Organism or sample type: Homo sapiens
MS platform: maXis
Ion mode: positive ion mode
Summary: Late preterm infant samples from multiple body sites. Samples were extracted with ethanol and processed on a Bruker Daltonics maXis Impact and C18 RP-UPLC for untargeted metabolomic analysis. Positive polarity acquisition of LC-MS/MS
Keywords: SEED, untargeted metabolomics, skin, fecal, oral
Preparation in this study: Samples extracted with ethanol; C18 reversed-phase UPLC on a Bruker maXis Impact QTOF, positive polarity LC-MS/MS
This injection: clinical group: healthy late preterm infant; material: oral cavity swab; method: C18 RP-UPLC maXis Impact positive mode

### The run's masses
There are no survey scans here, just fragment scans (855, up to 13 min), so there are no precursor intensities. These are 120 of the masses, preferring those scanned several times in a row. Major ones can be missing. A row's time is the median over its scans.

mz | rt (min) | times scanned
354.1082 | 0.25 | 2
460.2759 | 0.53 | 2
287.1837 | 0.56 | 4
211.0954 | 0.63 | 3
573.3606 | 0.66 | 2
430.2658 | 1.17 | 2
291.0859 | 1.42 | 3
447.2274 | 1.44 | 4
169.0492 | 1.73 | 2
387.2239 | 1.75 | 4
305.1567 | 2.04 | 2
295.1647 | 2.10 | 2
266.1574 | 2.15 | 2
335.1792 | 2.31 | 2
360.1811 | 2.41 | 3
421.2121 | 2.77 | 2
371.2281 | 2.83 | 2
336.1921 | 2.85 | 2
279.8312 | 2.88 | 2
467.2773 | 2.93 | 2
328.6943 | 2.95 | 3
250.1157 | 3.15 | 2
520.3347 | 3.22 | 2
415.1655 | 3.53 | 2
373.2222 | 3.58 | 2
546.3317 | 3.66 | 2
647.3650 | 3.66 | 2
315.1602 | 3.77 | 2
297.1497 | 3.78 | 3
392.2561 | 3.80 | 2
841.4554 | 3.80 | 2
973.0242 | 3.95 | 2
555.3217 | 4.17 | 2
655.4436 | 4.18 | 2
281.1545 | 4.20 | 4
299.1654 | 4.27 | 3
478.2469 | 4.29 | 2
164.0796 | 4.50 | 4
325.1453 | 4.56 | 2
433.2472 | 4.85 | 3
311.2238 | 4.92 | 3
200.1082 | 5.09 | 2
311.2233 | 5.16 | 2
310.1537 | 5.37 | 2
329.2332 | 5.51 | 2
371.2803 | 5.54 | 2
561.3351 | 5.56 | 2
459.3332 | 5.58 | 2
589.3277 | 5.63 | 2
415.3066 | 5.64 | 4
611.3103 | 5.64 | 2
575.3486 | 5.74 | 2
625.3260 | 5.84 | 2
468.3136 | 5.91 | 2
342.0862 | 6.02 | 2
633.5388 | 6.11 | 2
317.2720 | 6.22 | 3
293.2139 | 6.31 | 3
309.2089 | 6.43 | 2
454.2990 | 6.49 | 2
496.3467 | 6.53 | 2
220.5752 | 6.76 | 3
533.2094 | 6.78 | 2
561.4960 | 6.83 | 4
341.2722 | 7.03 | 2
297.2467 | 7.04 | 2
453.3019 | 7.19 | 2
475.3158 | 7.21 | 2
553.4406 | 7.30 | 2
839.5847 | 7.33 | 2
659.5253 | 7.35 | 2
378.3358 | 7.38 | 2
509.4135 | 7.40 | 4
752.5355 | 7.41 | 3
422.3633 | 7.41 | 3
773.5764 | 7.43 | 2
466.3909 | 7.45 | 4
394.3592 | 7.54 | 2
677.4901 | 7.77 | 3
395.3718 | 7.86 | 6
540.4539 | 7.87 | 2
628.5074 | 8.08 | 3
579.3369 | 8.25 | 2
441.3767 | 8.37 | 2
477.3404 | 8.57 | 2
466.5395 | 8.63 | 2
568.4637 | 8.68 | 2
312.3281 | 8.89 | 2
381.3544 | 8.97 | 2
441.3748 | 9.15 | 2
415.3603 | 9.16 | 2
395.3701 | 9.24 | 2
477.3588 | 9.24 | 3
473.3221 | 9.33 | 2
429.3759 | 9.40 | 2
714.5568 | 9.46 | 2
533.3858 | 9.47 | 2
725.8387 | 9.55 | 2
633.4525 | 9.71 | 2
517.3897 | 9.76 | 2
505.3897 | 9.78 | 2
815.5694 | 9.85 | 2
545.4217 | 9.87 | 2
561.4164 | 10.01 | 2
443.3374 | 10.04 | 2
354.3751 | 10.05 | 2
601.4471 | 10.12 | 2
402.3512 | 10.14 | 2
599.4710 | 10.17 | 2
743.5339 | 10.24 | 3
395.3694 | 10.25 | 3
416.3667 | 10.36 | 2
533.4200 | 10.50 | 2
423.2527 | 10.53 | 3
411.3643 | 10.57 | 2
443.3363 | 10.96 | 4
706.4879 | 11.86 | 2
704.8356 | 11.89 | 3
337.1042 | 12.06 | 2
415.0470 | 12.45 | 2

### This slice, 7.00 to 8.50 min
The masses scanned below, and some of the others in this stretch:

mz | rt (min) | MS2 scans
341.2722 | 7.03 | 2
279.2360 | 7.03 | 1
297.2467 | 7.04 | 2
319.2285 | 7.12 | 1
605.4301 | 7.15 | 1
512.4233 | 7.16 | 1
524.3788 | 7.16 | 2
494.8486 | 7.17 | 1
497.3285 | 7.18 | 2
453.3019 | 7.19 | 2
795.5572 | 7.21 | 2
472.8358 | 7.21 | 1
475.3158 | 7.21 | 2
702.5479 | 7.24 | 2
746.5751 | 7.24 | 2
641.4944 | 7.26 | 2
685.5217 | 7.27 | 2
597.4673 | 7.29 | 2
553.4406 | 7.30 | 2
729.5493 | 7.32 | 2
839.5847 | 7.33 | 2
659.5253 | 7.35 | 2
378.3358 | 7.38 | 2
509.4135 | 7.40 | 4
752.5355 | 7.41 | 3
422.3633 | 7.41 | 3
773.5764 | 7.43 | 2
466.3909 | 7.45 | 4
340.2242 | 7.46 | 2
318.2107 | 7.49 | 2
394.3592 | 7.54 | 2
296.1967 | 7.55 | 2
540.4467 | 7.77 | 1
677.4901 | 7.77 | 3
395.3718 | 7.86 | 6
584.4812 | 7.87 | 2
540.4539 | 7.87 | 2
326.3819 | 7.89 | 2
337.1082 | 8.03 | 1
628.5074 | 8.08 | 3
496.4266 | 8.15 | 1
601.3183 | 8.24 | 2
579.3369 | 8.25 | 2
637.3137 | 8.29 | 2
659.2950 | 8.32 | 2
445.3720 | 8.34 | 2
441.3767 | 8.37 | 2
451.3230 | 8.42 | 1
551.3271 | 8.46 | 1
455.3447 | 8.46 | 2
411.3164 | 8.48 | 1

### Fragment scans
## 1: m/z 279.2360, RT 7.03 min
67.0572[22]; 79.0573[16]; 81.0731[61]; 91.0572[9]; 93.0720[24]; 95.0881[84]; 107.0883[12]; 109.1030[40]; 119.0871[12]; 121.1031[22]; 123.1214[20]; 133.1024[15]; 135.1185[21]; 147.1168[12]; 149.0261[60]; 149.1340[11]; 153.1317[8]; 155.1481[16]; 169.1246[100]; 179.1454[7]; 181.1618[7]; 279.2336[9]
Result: Low-mass fragments fit 169.1246 C10H17O2+, 149.1340 C11H17+, 135.1185 C10H15+, 121.1031 C9H13+, 109.1030 C8H13+, 93.0720 C7H9+.

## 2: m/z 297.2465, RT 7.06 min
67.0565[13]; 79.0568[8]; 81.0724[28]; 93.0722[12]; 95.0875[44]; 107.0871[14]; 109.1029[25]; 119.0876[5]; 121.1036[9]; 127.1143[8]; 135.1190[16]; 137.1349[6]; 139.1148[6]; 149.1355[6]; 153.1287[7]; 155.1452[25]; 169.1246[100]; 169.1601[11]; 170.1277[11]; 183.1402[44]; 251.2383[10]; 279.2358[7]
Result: Low-mass fragments fit 169.1246 C10H17O2+, 155.1452 C10H19O+, 135.1190 C10H15+, 109.1029 C8H13+, 107.0871 C8H11+, 95.0875 C7H11+.

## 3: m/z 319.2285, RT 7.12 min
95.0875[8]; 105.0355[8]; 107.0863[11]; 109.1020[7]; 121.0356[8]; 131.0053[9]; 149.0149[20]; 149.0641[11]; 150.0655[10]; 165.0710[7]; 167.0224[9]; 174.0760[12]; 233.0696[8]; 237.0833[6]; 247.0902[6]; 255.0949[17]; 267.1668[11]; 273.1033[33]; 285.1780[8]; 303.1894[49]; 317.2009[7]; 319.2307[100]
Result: Tentative composition C20H31O3+. A better scan would help confirm this. Much of the strong signal is not assigned to this ion.

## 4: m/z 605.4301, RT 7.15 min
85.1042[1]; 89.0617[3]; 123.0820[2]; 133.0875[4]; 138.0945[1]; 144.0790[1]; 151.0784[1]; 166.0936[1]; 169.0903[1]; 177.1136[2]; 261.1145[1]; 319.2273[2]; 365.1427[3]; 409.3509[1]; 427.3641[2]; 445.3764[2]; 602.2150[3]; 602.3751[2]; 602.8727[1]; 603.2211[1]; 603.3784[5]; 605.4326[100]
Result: Low-mass fragments fit 89.0617 C4H9O2+.

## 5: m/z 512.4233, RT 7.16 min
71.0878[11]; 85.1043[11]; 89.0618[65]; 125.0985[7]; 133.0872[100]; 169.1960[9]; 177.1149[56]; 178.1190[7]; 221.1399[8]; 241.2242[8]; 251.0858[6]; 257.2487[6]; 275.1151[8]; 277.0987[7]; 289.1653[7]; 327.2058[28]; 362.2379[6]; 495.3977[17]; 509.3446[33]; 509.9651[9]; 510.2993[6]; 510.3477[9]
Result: Precursor loses NH3 to 495.3977. Low-mass fragments fit 169.1960 C12H25+, 89.0618 C4H9O2+.

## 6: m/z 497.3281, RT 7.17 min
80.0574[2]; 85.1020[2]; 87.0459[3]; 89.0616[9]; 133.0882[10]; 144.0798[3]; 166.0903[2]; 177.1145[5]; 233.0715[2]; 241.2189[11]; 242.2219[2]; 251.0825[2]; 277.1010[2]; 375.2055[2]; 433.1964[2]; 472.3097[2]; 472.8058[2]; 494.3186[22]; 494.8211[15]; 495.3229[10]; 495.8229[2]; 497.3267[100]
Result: Low-mass fragments fit 89.0616 C4H9O2+, 87.0459 C4H7O2+, 85.1020 C6H13+.

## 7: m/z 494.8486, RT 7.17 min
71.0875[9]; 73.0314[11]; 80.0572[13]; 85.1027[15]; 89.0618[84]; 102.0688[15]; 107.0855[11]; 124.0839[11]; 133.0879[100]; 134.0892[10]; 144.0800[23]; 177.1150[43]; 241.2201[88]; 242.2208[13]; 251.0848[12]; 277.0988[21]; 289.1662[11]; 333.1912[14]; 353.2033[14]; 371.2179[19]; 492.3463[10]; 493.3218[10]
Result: Low-mass fragments fit 89.0618 C4H9O2+, 85.1027 C6H13+, 71.0875 C5H11+.

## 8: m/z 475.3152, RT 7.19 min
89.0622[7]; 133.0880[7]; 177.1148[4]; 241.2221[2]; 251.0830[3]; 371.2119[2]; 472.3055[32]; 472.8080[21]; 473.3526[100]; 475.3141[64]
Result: Tentative composition C27H43N2O5+. This spectrum alone may not be enough to confirm it. Much of the strong signal is not assigned to this ion.

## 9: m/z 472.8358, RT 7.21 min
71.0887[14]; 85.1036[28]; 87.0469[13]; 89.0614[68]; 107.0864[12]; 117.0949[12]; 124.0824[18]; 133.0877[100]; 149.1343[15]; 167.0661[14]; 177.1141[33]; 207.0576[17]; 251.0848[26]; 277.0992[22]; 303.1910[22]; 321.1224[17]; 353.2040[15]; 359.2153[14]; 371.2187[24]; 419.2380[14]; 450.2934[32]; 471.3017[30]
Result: Low-mass fragments fit 149.1343 C11H17+, 107.0864 C8H11+, 89.0614 C4H9O2+.

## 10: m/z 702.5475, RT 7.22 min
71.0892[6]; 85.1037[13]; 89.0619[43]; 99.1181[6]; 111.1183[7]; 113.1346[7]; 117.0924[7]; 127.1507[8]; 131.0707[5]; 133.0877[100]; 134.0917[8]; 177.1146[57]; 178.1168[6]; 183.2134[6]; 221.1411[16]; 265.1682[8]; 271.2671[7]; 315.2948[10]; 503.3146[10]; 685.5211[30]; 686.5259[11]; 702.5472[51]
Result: Precursor loses NH3 to 685.5211. Low-mass fragments fit 113.1346 C8H17+, 111.1183 C8H15+, 99.1181 C7H15+.

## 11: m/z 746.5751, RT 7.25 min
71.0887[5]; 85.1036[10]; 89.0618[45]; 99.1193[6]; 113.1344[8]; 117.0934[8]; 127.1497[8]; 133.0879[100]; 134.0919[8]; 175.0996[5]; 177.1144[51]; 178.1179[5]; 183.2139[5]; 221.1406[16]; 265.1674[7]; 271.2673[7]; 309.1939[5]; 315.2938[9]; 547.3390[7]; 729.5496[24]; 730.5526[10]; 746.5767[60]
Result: Precursor loses NH3 to 729.5496. Low-mass fragments fit 127.1497 C9H19+, 113.1344 C8H17+, 89.0618 C4H9O2+.

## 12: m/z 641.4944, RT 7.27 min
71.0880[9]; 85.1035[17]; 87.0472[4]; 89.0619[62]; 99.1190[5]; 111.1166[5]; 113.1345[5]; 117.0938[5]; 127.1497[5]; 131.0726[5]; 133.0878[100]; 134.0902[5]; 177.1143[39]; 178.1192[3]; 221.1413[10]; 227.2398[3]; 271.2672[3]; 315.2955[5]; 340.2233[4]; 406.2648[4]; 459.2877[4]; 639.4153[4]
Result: Low-mass fragments fit 127.1497 C9H19+, 99.1190 C7H15+.

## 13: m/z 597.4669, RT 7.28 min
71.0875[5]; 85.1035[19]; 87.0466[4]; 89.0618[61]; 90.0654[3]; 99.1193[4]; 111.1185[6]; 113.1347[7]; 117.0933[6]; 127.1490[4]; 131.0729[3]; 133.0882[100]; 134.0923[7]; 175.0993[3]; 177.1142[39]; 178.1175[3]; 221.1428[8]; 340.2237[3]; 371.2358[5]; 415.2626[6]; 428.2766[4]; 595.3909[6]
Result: Low-mass fragments fit 111.1185 C8H15+, 89.0618 C4H9O2+, 71.0875 C5H11+.

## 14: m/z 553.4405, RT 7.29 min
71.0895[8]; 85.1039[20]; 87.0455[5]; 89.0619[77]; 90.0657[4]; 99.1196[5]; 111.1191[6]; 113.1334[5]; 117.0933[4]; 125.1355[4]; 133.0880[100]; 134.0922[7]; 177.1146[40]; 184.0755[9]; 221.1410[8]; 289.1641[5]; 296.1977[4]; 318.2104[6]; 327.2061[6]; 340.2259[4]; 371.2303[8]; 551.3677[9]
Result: Tentative composition C28H61N2O8+. This ion alone may not settle the call.
Assigned peaks:
  87.0455: C4H7O2+
  113.1334: C8H17+
  184.0755: C12H10NO+
  289.1641: C14H25O6+

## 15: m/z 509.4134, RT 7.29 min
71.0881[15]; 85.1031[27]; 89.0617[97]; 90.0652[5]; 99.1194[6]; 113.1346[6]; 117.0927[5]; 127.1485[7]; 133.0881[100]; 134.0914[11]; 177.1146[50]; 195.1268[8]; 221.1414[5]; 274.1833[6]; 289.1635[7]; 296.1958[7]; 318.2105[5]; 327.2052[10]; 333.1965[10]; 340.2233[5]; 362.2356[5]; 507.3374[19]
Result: Low-mass fragments fit 127.1485 C9H19+, 113.1346 C8H17+, 89.0617 C4H9O2+, 85.1031 C6H13+.

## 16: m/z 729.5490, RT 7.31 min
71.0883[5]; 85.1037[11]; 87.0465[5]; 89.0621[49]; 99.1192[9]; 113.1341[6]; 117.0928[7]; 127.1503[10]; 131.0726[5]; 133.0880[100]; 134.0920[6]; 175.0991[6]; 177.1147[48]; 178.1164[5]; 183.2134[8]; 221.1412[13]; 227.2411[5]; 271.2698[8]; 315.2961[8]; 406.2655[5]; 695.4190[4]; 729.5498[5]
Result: Low-mass fragments fit 127.1503 C9H19+, 113.1341 C8H17+.

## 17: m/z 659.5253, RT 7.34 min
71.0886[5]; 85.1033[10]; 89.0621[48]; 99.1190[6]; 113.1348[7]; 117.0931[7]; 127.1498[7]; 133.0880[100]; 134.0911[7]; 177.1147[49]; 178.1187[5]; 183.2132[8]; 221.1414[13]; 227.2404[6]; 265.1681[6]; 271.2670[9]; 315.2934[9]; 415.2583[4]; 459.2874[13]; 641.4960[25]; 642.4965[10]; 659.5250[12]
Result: Tentative composition C39H72NaO6+.
Assigned peaks:
  85.1033: C6H13+
  117.0931: C6H13O2+
  127.1498: C9H19+
  183.2132: C13H27+
  265.1681: C12H25O6+
  271.2670: C17H35O2+
  315.2934: C19H39O3+
  659.5250: C39H72NaO6+ precursor

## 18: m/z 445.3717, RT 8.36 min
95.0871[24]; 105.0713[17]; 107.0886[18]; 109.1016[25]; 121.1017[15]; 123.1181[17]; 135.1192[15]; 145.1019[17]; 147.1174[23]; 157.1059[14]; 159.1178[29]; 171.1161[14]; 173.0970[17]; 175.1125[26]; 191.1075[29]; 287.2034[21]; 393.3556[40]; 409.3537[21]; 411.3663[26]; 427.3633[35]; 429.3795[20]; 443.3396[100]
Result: Tentative composition C29H49O3+. A better scan would help confirm this.
Assigned peaks:
  95.0871: C7H11+
  105.0713: C8H9+
  109.1016: C8H13+
  121.1017: C9H13+
  123.1181: C9H15+
  145.1019: C11H13+
  147.1174: C11H15+
  159.1178: C12H15+
  171.1161: C13H15+
  173.0970: C12H13O+
  175.1125: C12H15O+
  191.1075: C12H15O2+
  287.2034: C19H27O2+

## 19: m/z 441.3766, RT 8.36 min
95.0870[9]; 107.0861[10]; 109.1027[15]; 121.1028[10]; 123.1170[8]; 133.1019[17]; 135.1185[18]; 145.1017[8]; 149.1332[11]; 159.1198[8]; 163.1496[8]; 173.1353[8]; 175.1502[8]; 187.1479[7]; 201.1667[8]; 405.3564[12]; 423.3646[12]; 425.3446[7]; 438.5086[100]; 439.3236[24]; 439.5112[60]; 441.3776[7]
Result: The ion is C30H49O2+. A better scan would help confirm this. Much of the strong signal is not assigned to this ion.

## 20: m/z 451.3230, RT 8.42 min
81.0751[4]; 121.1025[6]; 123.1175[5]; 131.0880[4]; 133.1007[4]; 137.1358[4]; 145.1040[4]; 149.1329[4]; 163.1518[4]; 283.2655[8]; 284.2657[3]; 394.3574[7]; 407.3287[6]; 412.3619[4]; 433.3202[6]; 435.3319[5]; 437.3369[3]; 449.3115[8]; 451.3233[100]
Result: Tentative composition C30H43O3+. A better scan would help confirm this.

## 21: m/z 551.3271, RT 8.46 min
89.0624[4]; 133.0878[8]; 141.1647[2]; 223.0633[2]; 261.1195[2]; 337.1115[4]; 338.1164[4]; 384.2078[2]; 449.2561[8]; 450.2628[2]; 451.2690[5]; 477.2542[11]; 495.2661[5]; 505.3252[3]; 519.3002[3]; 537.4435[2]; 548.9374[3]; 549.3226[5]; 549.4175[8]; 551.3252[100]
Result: Likely formula C33H43FN2O4 ([M+H]+, ion C33H44FN2O4+). A better scan would help confirm this.
Assigned peaks:
  141.1647: C10H21+
  338.1164: C20H17FNO3+
  477.2542: C29H34FN2O3+ loss of C4H10O
  495.2661: C29H36FN2O4+ loss of C4H8
  505.3252: C32H42FN2O2+ loss of CH2O2
  519.3002: C32H40FN2O3+ loss of CH4O
  551.3252: C33H44FN2O4+ precursor
Structure candidates for C33H43FN2O4 [M+H]+, most likely first:
  Cc1nc2c(cc(C3CCC(C)(C)CC3)n2C)c(-c2cc(F)c3c(c2C)CCCO3)c1C(OC(C)(C)C)C(=O)O 27%
  not listed 73%

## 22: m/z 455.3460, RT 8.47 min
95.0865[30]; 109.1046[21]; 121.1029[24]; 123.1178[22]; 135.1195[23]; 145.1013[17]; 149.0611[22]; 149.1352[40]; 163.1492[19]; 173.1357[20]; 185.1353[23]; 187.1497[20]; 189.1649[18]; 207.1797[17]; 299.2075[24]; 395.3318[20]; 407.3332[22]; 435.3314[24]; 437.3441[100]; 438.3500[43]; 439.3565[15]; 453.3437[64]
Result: Low-mass fragments fit 163.1492 C12H19+, 123.1178 C9H15+, 121.1029 C9H13+, 95.0865 C7H11+.

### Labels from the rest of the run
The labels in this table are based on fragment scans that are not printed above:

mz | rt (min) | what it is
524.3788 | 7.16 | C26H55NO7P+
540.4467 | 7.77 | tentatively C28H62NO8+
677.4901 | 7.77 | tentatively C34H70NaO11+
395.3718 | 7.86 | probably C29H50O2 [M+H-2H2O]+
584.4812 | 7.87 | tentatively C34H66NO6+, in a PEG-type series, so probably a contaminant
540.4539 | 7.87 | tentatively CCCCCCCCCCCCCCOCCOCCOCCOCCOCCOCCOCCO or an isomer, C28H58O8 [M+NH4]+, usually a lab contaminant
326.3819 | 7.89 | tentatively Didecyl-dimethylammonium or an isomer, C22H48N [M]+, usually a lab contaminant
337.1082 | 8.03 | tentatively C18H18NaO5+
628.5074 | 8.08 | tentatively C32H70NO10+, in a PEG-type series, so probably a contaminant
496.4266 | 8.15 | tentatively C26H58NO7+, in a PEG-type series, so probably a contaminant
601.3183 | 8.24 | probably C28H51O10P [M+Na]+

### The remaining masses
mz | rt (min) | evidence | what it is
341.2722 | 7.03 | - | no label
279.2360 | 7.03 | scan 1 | no label
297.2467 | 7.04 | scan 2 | no label
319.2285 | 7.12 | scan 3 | tentatively C20H31O3+ (the spectrum may be mixed)
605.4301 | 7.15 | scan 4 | no label
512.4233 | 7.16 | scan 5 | no label
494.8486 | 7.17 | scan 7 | no label
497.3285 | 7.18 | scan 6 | no label
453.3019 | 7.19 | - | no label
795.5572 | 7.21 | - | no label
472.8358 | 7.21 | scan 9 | no label
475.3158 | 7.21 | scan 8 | tentatively C27H43N2O5+ (the spectrum may be mixed)
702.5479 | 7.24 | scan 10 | no label
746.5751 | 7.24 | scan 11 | no label
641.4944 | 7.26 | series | probably an ethoxylated polymer, in a series 44.026 Da apart in neutral mass
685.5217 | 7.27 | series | probably an ethoxylated polymer, in a series 44.026 Da apart in neutral mass
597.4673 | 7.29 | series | probably an ethoxylated polymer, in a series 44.026 Da apart in neutral mass
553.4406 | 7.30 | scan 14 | tentatively C28H61N2O8+
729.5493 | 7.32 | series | probably an ethoxylated polymer, in a series 44.026 Da apart in neutral mass
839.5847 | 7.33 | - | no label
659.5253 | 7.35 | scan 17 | tentatively C39H72NaO6+
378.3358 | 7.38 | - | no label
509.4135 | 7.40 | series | probably an ethoxylated polymer, in a series 44.026 Da apart in neutral mass
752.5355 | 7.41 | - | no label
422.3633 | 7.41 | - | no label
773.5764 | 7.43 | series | probably an ethoxylated polymer, in a series 44.026 Da apart in neutral mass
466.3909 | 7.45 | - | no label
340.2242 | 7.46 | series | probably an ethoxylated polymer, in a series 44.026 Da apart in neutral mass
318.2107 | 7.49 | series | probably an ethoxylated polymer, in a series 44.026 Da apart in neutral mass
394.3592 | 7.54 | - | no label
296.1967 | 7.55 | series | probably an ethoxylated polymer, in a series 44.026 Da apart in neutral mass
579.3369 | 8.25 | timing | probably [M+H]+ of the molecule that gives 601.3183 (C28H51O10P)
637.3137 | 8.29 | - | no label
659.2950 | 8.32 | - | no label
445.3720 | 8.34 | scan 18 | tentatively C29H49O3+
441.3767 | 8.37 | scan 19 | probably C30H49O2+ (the spectrum may be mixed)
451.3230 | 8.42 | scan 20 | tentatively C30H43O3+
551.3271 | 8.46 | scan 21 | probably C33H43FN2O4 [M+H]+
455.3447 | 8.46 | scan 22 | no label
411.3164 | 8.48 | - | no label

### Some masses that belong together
- At 8.24 min, 2 masses probably come from one molecule, C28H51O10P: 601.3183 [M+Na]+ and 579.3369 [M+H]+.